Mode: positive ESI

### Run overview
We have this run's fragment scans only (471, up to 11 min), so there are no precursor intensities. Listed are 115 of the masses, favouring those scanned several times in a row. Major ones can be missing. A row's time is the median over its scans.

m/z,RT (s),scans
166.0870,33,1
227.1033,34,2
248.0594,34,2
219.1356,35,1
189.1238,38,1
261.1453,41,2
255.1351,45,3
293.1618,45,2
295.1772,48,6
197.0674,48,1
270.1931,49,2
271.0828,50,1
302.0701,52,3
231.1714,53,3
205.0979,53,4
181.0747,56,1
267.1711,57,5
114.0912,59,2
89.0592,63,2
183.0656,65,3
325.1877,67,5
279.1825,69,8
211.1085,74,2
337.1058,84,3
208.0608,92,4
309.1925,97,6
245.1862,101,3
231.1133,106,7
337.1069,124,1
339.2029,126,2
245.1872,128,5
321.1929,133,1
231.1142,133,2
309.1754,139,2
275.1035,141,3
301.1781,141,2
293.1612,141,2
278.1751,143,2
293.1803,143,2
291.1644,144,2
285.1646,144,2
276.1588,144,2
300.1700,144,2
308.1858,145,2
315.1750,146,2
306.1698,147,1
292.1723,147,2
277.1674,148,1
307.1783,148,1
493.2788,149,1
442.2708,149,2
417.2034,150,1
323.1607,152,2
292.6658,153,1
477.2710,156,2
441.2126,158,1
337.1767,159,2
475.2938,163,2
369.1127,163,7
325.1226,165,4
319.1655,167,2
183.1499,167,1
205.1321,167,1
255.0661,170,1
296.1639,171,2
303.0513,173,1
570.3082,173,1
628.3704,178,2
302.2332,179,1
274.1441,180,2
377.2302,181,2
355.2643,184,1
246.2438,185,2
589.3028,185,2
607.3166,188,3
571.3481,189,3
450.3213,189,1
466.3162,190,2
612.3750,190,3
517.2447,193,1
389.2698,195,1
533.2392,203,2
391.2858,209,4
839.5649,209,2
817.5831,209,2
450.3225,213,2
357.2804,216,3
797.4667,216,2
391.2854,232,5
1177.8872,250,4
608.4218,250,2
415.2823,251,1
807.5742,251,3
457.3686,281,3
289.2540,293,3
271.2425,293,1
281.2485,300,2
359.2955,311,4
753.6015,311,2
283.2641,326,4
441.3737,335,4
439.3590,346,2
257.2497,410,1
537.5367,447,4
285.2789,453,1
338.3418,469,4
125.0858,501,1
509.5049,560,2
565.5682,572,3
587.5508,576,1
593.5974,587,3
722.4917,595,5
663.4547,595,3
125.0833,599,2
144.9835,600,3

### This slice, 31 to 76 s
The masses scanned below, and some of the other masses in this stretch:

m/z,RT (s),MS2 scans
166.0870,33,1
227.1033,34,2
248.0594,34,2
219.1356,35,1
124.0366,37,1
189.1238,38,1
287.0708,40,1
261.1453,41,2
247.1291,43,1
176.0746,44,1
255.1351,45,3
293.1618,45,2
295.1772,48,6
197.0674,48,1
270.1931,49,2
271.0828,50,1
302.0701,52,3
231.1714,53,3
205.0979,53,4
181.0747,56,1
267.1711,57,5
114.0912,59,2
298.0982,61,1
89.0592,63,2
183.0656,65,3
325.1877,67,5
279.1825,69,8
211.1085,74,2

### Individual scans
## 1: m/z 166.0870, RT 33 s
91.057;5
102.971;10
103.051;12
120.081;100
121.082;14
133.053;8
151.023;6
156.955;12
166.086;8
Tentatively Phenylalanine, NC(Cc1ccccc1)C(=O)O (C9H11NO2, [M+H]+). A better scan would help confirm this. (p = 0.70).
Peak formulas, by exact mass:
- 120.081 = C8H10N+ (CH2O2 lost)
- 166.086 = C9H12NO2+ (precursor)
Possible structures for C9H11NO2 [M+H]+ (probability):
- Phenylalanine, NC(Cc1ccccc1)C(=O)O, p=70%
- other, p=30%

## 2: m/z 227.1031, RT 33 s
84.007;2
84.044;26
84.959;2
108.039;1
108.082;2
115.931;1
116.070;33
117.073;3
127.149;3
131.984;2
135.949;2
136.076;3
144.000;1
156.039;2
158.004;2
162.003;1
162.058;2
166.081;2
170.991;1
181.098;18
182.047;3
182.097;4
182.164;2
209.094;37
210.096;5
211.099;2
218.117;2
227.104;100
C10H15N2O4+; most likely C10H14N2O4 as [M+H]+. No structure assigned. A better scan would help confirm this. (p = 0.71).
Peak formulas, by exact mass:
- 84.007 = C3H2NO2+ (C7H13NO2 lost)
- 84.044 = C4H6NO+ (C6H9NO3 lost)
- 108.082 = C7H10N+ (C3H5NO4 lost)
- 116.070 = C5H10NO2+ (C5H5NO2 lost)
- 136.076 = C8H10NO+ (C2H5NO3 lost)
- 181.098 = C9H13N2O2+ (CH2O2 lost)
- 227.104 = C10H15N2O4+ (precursor)

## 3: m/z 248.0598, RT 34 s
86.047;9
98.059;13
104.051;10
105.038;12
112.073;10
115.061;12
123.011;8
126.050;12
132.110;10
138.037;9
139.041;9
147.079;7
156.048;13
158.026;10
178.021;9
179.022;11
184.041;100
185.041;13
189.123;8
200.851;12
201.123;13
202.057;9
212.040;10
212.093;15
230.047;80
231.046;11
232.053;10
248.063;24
Tentative composition C9H14NO5S+. (p = 0.72).
Peak formulas, by exact mass:
- 98.059 = C5H8NO+ (C4H6O4S lost)
- 105.038 = C4H9OS+ (C5H5NO4 lost)
- 123.011 = C3H7O3S+ (C6H7NO2 lost)
- 138.037 = C7H8NS+ (C2H6O5 lost)
- 139.041 = C4H11O3S+ (C5H3NO2 lost)
- 156.048 = C7H10NOS+ (C2H4O4 lost)
- 158.026 = C6H8NO2S+ (C3H6O3 lost)
- 184.041 = C8H10NO2S+ (CH2O2 + H2O lost)
- 230.047 = C9H12NO4S+ (H2O lost)

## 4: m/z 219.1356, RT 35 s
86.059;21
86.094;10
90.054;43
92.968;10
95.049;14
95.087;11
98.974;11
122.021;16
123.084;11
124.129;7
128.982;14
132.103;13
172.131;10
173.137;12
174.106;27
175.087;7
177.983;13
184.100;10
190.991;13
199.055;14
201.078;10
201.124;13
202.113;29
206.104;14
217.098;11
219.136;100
Neutral losses: H2O to 201.124.

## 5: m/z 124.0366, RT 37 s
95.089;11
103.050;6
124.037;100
Tentative composition C4H7NNaO2+. A better scan would help confirm this.

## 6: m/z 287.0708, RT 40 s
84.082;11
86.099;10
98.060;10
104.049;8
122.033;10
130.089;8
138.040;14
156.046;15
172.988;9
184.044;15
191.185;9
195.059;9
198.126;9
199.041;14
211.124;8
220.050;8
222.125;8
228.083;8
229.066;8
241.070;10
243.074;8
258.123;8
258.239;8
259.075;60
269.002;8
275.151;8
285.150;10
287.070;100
Neutral losses: CO to 259.075. Low-mass fragments fit 104.049 C7H6N+, 98.060 C5H8NO+.

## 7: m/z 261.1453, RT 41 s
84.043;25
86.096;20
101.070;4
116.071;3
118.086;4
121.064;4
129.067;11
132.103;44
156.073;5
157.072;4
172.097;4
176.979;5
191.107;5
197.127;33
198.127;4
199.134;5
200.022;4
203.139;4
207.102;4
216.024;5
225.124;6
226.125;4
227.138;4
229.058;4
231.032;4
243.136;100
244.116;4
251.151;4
Composition C11H21N2O5+; not identified further. A better scan would help confirm this.

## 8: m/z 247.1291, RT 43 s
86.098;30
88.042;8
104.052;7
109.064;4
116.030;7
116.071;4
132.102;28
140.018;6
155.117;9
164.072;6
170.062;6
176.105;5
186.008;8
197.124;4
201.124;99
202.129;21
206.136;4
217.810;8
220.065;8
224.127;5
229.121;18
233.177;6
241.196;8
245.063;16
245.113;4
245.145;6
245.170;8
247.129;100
Tentative composition C10H19N2O5+. Another ion of the same compound would help confirm this. (p = 0.62).
Peak formulas, by exact mass:
- 109.064 = C7H9O+ (C3H10N2O4 lost)
- 116.071 = C5H10NO2+ (C5H9NO3 lost)
- 132.102 = C6H14NO2+ (C4H5NO3 lost)
- 155.117 = C8H15N2O+ (C2H4O4 lost)
- 201.124 = C9H17N2O3+ (CH2O2 lost)
- 247.129 = C10H19N2O5+ (precursor)

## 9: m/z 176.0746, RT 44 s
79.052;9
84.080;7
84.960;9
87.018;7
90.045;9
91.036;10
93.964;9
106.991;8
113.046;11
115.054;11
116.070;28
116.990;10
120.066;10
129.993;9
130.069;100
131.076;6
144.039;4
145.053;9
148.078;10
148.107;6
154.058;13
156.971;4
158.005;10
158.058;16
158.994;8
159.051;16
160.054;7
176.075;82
Neutral losses: CH2O2 to 130.069. Low-mass fragments fit 116.070 C5H10NO2+, 84.080 C5H10N+. Ranked ion formulas (unconfirmed): C7H14NO2S+ 0.20.

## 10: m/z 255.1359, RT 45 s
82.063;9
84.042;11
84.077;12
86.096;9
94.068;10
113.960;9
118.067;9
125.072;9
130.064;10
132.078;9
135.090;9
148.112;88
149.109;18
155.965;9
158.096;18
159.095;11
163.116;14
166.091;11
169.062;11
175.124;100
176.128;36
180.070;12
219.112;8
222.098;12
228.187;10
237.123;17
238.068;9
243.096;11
Tentatively pyrraline, NC(CCCCn1c(C=O)ccc1CO)C(=O)O (C12H18N2O4, [M+H]+). (p = 0.58). Class: Carboxylic acids and derivatives. A better scan would help confirm this.
Peak formulas, by exact mass:
- 86.096 = C5H12N+ (C7H7NO4 lost)
- 125.072 = C6H9N2O+ (C6H10O3 lost)
- 130.064 = C9H8N+
- 148.112 = C10H14N+ (C2H5NO4 lost)
- 158.096 = C11H12N+
- 169.062 = C7H9N2O3+ (C5H10O lost)
- 175.124 = C11H15N2+ (CH4O4 lost)
- 219.112 = C12H15N2O2+ (2 H2O lost)
- 222.098 = C11H14N2O3+•
- 237.123 = C12H17N2O3+ (H2O lost)
Possible structures for C12H18N2O4 [M+H]+ (probability):
- pyrraline, NC(CCCCn1c(C=O)ccc1CO)C(=O)O, p=58%
- other, p=42%

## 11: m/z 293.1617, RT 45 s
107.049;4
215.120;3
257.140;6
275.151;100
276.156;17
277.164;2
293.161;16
Neutral losses: H2O to 275.151. Ranked ion formulas (unconfirmed): C14H21N4O3+ 0.35.

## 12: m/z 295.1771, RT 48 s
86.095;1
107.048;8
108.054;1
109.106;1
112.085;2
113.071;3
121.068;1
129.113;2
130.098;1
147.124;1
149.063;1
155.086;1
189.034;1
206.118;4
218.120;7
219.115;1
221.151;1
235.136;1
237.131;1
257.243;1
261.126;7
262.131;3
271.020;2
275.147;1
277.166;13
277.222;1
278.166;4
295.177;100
Neutral losses: H2O to 277.166. Low-mass fragments fit 113.071 C5H9N2O+.

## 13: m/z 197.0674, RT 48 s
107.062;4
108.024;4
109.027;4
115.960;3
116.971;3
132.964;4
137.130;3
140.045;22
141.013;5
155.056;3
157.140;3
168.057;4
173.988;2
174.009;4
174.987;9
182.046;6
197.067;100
Tentatively 1,7-dimethyluric acid, Cn1c(=O)[nH]c2[nH]c(=O)n(C)c2c1=O or a related isomer (C7H8N4O3, [M+H]+).

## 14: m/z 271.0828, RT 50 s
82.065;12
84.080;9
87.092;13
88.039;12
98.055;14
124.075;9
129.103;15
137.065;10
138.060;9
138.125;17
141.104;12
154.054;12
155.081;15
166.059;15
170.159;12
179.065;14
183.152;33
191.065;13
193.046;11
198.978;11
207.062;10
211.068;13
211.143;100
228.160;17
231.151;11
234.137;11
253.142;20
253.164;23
Low-mass fragments fit 88.039 C3H6NO2+, 87.092 C4H11N2+, 84.080 C5H10N+, 82.065 C5H8N+.

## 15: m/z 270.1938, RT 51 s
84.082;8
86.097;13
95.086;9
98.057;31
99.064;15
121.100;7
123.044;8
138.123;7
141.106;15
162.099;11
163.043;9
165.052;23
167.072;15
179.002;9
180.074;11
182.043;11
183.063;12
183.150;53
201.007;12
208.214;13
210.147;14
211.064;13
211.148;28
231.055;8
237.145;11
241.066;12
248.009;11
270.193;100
Low-mass fragments fit 95.086 C7H11+, 84.082 C5H10N+. Commonly read as 84.082 (lysine or pipecolate immonium), though other structures fit.

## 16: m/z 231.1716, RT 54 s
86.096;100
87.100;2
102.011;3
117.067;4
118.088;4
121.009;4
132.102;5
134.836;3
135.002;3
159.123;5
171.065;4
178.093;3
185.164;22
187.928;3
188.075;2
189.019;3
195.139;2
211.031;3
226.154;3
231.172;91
C11H23N2O3+; most likely C11H22N2O3 as [M+H]+. No structure assigned. A better scan would help confirm this. (p = 0.92).
Peak formulas, by exact mass:
- 86.096 = C5H12N+ (C6H11NO3 lost)
- 132.102 = C6H14NO2+ (C5H9NO lost)
- 185.164 = C10H21N2O+ (CH2O2 lost)
- 231.172 = C11H23N2O3+ (precursor)

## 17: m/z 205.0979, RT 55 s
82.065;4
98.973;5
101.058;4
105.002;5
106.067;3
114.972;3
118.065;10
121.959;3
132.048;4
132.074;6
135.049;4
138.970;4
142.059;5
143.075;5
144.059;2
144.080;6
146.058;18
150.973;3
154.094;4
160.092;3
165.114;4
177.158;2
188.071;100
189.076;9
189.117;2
[M+H]+ of C11H12N2O2, probably Tryptophan, NC(Cc1c[nH]c2ccccc12)C(=O)O. A better scan would help confirm this. (p = 0.72).
Peak formulas, by exact mass:
- 118.065 = C8H8N+ (*c1c[nH]c2ccccc12)
- 144.080 = C10H10N+ (CH3NO2 lost)
- 188.071 = C11H10NO2+ (NH3 lost)
Possible structures for C11H12N2O2 [M+H]+ (probability):
- Tryptophan, NC(Cc1c[nH]c2ccccc12)C(=O)O, p=72%
- other, p=28%

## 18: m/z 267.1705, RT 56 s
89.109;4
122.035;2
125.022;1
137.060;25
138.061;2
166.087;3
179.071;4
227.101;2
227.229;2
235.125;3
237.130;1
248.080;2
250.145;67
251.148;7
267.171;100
C14H23N2O3+; most likely C14H22N2O3 as [M+H]+. No structure assigned. A better scan would help confirm this. (p = 0.75).
Peak formulas, by exact mass:
- 137.060 = C8H9O2+ (C6H14N2O lost)
- 179.071 = C10H11O3+ (C4H12N2 lost)
- 250.145 = C14H20NO3+ (NH3 lost)
- 267.171 = C14H23N2O3+ (precursor)
Possible structures for C14H22N2O3 [M+H]+ (probability):
- COc1cc(CCC(=O)NCCCCN)ccc1O, p=15%
- other, p=85%

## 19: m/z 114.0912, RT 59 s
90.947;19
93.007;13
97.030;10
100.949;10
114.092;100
Composition C6H12NO+; not identified further.

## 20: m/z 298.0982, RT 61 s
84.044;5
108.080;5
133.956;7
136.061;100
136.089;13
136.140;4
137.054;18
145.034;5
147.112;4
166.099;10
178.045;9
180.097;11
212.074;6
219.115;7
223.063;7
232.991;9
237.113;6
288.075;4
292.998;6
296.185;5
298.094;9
Tentatively 5'-methylthioadenosine, CSCC1OC(n2cnc3c(N)ncnc32)C(O)C1O or a related isomer (C11H15N5O3S, [M+H]+). (p = 0.55).
Peak formulas, by exact mass:
- 84.044 = C4H6NO+
- 108.080 = C7H10N+ (C4H6N4O3S lost)
- 136.061 = C5H6N5+ (C6H10O3S lost)
- 298.094 = C11H16N5O3S+ (precursor)
Possible structures for C11H15N5O3S [M+H]+ (probability):
- 5'-methylthioadenosine, CSCC1OC(n2cnc3c(N)ncnc32)C(O)C1O, p=33%
- CSC1C(O)C(CO)OC1n1cnc2c(N)ncnc21, p=4%
- other, p=63%

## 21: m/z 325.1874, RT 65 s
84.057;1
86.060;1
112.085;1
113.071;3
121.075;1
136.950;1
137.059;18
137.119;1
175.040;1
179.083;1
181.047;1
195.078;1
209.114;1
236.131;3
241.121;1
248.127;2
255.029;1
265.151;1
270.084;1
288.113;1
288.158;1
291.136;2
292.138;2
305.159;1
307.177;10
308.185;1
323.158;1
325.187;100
C15H25N4O4+; most likely C15H24N4O4 as [M+H]+. No structure assigned. A better scan would help confirm this. (p = 0.74).
Peak formulas, by exact mass:
- 86.060 = C4H8NO+
- 113.071 = C5H9N2O+
- 121.075 = C7H9N2+
- 137.059 = C8H9O2+ (C7H16N4O2 lost)
- 307.177 = C15H23N4O3+ (H2O lost)
- 325.187 = C15H25N4O4+ (precursor)
Possible structures for C15H24N4O4 [M+H]+ (probability):
- COc1cc(CCC(=O)NCCC(O)CNC(=N)N)ccc1O (in silico), p=12%
- other, p=88%

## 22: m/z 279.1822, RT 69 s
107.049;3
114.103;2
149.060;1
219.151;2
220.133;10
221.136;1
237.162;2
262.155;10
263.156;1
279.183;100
C14H23N4O2+; most likely C14H22N4O2 as [M+H]+. No structure assigned. (p = 0.98).
Peak formulas, by exact mass:
- 107.049 = C7H7O+ (C7H16N4O lost)
- 114.103 = C5H12N3+ (C9H11NO2 lost)
- 149.060 = C9H9O2+ (C5H14N4 lost)
- 220.133 = C13H18NO2+ (CH5N3 lost)
- 262.155 = C14H20N3O2+ (NH3 lost)
- 279.183 = C14H23N4O2+ (precursor)
Possible structures for C14H22N4O2 [M+H]+ (probability):
- N=C(N)NCCCCNC(=O)CCc1ccc(O)cc1 (in silico), p=20%
- other, p=80%

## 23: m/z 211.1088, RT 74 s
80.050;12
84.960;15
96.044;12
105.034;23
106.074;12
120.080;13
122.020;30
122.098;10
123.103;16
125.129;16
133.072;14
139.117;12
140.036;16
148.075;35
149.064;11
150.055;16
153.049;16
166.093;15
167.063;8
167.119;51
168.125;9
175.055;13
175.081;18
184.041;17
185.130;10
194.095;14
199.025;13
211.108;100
Composition C10H15N2O3+; not identified further. A better scan would help confirm this.

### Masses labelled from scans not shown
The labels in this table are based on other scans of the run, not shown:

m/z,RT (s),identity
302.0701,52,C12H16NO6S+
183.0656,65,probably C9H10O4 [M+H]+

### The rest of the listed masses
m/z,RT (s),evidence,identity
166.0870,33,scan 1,"tentatively Phenylalanine, C9H11NO2 [M+H]+"
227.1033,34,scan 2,probably C10H14N2O4 [M+H]+
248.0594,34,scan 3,tentatively C9H14NO5S+
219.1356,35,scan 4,unlabelled
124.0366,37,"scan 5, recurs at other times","tentatively C4H7NNaO2+ (perhaps background, or a peak's tail)"
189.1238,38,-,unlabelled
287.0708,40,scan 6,unlabelled
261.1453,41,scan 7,probably C11H21N2O5+
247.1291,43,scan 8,tentatively C10H19N2O5+
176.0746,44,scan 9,unlabelled
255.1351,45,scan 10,"tentatively pyrraline, C12H18N2O4 [M+H]+"
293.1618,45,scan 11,unlabelled
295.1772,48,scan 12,unlabelled
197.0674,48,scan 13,"tentatively 1,7-dimethyluric acid or an isomer, C7H8N4O3 [M+H]+"
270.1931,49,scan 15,unlabelled
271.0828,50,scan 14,unlabelled
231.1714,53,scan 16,probably C11H22N2O3 [M+H]+
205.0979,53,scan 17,"likely Tryptophan, C11H12N2O2 [M+H]+"
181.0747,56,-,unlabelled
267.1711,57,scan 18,probably C14H22N2O3 [M+H]+
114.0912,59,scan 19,probably C6H12NO+
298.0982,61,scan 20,"tentatively 5'-methylthioadenosine or an isomer, C11H15N5O3S [M+H]+"
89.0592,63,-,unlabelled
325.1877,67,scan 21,probably C15H24N4O4 [M+H]+
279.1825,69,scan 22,probably C14H22N4O2 [M+H]+
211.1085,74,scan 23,probably C10H15N2O3+